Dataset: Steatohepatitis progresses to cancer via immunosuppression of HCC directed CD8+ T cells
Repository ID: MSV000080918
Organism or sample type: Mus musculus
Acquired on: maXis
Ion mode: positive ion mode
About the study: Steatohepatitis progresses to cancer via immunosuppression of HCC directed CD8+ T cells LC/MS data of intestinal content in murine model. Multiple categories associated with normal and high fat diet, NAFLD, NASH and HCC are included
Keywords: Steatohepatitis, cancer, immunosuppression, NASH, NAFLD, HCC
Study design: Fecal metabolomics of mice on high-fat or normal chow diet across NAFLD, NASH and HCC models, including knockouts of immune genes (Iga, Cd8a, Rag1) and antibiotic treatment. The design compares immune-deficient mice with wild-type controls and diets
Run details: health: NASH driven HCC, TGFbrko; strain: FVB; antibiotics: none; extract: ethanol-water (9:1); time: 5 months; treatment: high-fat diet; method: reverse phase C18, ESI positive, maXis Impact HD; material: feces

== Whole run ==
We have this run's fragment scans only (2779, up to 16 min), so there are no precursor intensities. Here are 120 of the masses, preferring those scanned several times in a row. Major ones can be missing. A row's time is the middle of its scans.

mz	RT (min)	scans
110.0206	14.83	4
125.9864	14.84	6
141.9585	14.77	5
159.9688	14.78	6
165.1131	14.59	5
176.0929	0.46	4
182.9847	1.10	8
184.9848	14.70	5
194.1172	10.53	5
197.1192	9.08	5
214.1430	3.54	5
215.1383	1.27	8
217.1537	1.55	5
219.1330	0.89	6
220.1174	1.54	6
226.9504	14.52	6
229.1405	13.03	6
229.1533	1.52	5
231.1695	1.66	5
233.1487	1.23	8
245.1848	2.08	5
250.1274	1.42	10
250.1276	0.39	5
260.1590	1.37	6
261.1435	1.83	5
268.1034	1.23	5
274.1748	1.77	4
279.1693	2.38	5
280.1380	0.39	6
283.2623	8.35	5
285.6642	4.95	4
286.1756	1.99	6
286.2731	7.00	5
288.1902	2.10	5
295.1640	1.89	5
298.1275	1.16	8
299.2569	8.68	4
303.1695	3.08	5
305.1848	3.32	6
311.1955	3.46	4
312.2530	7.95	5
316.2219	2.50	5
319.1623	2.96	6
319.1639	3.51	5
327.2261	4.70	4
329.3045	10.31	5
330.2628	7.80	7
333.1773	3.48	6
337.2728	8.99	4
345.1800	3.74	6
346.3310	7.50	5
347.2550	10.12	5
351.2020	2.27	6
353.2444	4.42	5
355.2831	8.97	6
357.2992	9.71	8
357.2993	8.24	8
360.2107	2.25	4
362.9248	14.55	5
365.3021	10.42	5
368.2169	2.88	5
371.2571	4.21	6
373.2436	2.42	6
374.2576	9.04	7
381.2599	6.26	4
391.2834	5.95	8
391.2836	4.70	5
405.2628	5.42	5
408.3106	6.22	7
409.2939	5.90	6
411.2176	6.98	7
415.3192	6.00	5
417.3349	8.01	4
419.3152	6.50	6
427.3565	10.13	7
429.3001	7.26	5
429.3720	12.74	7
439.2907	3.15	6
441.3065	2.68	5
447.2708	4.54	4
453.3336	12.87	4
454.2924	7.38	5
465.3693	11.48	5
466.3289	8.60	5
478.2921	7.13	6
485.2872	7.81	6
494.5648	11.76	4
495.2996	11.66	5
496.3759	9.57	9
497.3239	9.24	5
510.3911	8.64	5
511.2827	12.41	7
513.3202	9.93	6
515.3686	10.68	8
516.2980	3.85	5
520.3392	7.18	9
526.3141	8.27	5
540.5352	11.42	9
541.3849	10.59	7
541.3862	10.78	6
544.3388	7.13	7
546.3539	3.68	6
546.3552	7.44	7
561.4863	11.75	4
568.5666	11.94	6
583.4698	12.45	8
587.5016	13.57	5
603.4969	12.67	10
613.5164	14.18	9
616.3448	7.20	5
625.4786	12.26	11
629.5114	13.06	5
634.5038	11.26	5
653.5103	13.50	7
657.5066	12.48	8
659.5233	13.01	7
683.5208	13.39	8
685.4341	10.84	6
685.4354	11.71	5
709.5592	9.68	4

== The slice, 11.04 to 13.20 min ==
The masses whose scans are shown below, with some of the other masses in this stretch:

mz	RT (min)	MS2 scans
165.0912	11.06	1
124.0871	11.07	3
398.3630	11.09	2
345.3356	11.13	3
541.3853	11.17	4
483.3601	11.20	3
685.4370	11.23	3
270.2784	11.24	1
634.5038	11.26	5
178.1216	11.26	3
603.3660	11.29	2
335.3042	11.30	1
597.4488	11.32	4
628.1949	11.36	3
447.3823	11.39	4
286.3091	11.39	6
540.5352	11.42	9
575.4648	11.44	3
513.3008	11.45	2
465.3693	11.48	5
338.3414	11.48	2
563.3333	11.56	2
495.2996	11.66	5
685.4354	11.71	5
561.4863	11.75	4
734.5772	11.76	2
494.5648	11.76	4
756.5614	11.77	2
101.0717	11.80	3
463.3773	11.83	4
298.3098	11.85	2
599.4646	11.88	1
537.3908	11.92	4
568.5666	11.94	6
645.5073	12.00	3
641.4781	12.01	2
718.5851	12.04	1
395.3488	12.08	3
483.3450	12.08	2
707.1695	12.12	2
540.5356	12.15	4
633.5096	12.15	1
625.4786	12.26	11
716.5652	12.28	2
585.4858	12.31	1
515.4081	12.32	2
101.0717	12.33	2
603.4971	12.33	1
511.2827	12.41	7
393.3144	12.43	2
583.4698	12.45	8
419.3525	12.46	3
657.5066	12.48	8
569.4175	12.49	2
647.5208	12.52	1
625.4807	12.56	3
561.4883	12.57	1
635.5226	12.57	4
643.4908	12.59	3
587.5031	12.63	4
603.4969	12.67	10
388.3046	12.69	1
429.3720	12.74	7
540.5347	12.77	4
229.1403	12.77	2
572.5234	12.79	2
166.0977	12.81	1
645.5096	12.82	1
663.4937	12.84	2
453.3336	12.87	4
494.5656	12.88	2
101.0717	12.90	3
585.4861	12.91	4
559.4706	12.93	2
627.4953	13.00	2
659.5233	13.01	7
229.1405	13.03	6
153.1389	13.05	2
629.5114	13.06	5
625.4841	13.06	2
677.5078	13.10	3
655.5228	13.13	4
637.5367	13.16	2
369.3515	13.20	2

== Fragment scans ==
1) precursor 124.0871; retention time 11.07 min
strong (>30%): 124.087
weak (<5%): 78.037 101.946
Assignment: Ion formula probably C6H10N3+. This scan alone may not settle the call.

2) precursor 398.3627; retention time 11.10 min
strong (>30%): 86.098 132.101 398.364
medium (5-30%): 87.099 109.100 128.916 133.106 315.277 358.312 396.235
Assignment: [M+H]+ of C24H47NO3; a weak lead is 4-methyl-2-(octadecanoylamino)pentanoic acid, CCCCCCCCCCCCCCCCCC(=O)NC(CC(C)C)C(=O)O or something close to it.

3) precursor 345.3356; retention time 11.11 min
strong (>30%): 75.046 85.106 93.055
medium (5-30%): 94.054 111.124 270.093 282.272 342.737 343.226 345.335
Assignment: Composition C21H45O3+; not identified further. This scan alone may not settle the call. Some main peaks are unassigned, so the spectrum may be mixed.

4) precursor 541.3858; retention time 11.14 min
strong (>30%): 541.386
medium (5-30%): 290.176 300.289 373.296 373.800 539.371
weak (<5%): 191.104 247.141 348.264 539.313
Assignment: Ion formula probably C34H53O5+. This scan alone may not settle the call.

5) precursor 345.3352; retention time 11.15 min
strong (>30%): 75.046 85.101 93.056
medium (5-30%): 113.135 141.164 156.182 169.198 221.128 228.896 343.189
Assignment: Composition C21H45O3+; not identified further. This scan alone may not settle the call.

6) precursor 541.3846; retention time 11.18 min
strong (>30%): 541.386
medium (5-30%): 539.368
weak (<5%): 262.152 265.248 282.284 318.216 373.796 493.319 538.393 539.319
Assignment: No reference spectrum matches. No formula scored well.

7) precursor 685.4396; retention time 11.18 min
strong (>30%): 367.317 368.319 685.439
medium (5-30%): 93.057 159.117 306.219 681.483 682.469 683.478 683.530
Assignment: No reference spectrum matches. No formula scored well. By mass alone: 159.117 C12H15+.

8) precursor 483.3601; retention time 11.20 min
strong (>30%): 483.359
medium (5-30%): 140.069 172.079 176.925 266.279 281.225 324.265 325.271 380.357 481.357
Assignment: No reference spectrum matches. No formula scored well.

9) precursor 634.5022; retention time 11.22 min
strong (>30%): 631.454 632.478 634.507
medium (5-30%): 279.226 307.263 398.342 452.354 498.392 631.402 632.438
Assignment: Ion formula probably C38H68NO6+. This scan alone may not settle the call.

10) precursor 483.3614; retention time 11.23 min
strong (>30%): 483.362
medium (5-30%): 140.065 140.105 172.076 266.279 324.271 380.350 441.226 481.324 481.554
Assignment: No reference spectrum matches. No formula scored well.

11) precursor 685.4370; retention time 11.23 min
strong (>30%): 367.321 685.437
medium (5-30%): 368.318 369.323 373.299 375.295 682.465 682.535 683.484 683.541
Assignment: Ion formula probably C42H63NaO4P+. This ion alone may not settle the call.

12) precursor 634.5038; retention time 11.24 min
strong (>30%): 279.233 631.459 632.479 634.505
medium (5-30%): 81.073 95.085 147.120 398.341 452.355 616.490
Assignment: Ion formula probably C38H68NO6+.

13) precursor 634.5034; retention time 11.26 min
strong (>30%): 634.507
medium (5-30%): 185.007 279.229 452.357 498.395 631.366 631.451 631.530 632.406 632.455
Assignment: Ion formula probably C38H68NO6+. This scan alone may not settle the call.

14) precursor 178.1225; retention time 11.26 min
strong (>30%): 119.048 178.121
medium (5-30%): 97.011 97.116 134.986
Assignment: Ion formula probably C11H16NO+.

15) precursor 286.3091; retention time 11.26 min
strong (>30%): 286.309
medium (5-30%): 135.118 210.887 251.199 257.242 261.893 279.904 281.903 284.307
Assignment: Ion formula probably C18H40NO+. This scan alone may not settle the call.

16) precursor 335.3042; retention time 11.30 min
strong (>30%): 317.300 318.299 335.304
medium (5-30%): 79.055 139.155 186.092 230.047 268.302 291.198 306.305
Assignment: Ion formula probably C21H39N2O+. This scan alone may not settle the call.

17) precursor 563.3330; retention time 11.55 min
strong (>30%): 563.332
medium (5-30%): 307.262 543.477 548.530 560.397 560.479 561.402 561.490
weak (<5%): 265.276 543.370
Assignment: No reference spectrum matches. No formula scored well.

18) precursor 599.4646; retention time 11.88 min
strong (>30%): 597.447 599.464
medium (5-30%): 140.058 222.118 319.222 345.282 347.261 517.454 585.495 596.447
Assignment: Ion formula probably C36H64NaO5+. This ion alone may not settle the call.

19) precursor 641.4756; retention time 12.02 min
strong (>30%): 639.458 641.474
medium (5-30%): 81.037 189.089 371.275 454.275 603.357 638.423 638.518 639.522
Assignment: Ion formula probably C40H65O6+.

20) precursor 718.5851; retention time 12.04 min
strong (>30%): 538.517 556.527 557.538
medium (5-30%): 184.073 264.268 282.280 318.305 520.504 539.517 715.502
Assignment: Tentatively the lipid HexCer 34:0;O3 (C40H79NO9, [M+H]+). This scan alone may not settle the call.
Assigned peaks: 556.527: C34H70NO4+ loss of C6H10O5 | 538.517: C34H68NO3+ loss of C6H12O6 | 282.280: C18H36NO+ | 264.268: C18H34N+

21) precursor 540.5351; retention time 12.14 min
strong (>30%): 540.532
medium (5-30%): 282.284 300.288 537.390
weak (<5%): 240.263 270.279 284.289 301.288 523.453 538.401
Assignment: Ion formula probably C34H70NO3+.

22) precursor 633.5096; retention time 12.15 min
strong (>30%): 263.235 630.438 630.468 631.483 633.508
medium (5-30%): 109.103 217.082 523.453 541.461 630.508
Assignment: Ion formula probably C39H69O6+. This scan alone may not settle the call. Some main peaks are unassigned, so the spectrum may be mixed.

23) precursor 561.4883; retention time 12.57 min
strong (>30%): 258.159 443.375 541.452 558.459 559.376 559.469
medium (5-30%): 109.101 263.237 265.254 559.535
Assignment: Ion formula probably C36H65O4+. This scan alone may not settle the call. Some main peaks are unassigned, so the spectrum may be mixed.

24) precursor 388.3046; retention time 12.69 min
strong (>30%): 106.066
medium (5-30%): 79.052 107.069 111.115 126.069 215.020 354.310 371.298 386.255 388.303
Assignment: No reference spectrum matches. Formula candidates: C21H42NO5+ 0.09. By mass alone: 106.066 C7H8N+.

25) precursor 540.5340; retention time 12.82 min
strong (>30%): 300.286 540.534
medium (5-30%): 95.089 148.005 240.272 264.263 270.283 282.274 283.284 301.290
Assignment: Ion formula probably C34H70NO3+.

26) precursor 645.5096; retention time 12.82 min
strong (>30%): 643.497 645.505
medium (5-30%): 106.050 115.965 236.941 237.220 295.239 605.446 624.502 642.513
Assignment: Ion formula probably C40H69O6+. This scan alone may not settle the call.

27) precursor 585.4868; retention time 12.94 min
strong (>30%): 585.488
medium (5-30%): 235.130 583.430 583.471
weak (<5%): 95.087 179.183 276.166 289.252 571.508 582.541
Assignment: Ion formula probably C38H65O4+.

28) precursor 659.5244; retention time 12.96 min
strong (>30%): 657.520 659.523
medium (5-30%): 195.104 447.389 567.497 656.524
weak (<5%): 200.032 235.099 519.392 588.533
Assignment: Ion formula probably C39H72NaO6+. This ion alone may not settle the call.

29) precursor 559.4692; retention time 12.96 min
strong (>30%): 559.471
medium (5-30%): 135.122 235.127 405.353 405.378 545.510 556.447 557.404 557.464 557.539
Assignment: Ion formula probably C36H63O4+. This scan alone may not settle the call.

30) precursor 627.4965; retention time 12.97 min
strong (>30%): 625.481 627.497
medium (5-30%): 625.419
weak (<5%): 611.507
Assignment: Ion formula probably C40H67O5+. This scan alone may not settle the call.

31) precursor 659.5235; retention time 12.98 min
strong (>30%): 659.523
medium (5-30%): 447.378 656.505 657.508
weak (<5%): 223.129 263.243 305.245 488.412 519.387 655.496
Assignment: Ion formula probably C39H72NaO6+. This ion alone may not settle the call.

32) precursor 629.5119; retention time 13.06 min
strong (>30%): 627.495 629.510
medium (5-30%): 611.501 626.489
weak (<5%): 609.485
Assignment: Ion formula probably C38H70NaO5+.

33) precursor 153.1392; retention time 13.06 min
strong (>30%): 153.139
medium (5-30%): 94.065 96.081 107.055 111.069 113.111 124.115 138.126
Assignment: Ion formula probably C9H17N2+. This scan alone may not settle the call.

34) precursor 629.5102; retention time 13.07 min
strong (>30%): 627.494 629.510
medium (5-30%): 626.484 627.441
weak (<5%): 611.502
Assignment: Ion formula probably C38H70NaO5+.

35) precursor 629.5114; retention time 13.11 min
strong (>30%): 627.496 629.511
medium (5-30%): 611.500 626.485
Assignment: Ion formula probably C38H70NaO5+.

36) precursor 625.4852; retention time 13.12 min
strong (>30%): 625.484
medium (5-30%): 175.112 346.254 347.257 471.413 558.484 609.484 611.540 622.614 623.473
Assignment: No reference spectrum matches. No formula scored well.

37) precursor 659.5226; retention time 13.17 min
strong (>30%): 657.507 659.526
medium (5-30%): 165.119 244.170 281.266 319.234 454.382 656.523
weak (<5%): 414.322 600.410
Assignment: Composition C39H72NaO6+; not identified further. This ion alone may not settle the call.

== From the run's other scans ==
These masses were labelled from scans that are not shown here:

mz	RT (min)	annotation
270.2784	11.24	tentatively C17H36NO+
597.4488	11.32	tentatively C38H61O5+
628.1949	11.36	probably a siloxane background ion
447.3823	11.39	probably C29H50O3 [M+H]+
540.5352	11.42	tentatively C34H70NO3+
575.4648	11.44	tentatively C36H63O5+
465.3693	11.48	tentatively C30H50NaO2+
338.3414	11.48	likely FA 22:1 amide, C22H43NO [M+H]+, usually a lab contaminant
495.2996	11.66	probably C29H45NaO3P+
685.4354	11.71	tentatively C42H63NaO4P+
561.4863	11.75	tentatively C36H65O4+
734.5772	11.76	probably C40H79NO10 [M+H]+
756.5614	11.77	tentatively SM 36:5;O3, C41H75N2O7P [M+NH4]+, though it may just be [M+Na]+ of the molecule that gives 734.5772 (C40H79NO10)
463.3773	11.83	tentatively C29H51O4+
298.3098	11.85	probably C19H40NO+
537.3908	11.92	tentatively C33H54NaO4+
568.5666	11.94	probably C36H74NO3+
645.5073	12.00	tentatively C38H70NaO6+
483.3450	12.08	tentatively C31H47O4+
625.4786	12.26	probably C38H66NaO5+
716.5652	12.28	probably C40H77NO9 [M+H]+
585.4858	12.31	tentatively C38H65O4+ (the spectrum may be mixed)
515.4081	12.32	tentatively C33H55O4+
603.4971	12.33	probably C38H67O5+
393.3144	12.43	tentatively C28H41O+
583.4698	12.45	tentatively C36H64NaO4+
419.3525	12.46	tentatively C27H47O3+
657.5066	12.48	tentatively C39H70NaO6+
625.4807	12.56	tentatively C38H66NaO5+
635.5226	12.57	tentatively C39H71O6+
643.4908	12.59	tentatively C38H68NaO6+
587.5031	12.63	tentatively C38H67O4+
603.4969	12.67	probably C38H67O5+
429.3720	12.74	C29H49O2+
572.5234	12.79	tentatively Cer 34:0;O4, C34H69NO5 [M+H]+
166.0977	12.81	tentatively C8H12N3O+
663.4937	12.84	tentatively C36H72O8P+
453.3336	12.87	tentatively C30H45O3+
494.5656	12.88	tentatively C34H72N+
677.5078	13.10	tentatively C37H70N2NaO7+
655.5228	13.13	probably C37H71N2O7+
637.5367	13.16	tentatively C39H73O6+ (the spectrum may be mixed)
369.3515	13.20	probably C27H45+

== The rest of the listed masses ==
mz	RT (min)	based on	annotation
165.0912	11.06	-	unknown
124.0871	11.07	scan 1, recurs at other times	tentatively C6H10N3+ (perhaps background, or a peak's tail)
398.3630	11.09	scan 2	tentatively 4-methyl-2-(octadecanoylamino)pentanoic acid or an isomer, C24H47NO3 [M+H]+
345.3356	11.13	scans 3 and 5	probably C21H45O3+ (the spectrum may be mixed)
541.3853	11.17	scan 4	tentatively C34H53O5+
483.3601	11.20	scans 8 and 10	unknown
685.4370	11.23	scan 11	tentatively C42H63NaO4P+
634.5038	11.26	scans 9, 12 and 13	tentatively C38H68NO6+
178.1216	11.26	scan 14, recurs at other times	tentatively C11H16NO+ (perhaps background, or a peak's tail)
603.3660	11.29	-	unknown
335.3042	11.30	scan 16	tentatively C21H39N2O+
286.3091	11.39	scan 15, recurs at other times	tentatively C18H40NO+ (perhaps background, or a peak's tail)
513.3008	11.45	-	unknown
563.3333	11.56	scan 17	unknown
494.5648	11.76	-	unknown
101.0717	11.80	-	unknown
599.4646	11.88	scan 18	tentatively C36H64NaO5+
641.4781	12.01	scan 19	tentatively C40H65O6+
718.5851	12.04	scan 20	tentatively HexCer 34:0;O3, C40H79NO9 [M+H]+
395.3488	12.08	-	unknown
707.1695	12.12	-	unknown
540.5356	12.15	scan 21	tentatively C34H70NO3+
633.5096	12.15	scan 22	tentatively C39H69O6+ (the spectrum may be mixed)
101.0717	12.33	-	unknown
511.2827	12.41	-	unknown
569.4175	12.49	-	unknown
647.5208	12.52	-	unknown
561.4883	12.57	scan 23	tentatively C36H65O4+ (the spectrum may be mixed)
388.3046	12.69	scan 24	unknown
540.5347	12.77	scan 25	tentatively C34H70NO3+
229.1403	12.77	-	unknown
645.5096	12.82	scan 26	tentatively C40H69O6+
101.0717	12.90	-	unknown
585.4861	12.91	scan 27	tentatively C38H65O4+
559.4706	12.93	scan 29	tentatively C36H63O4+
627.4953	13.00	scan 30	tentatively C40H67O5+
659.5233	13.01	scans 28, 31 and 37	tentatively C39H72NaO6+
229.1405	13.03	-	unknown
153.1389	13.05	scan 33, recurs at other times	tentatively C9H17N2+ (perhaps background, or a peak's tail)
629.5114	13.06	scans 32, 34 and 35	tentatively C38H70NaO5+
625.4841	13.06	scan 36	unknown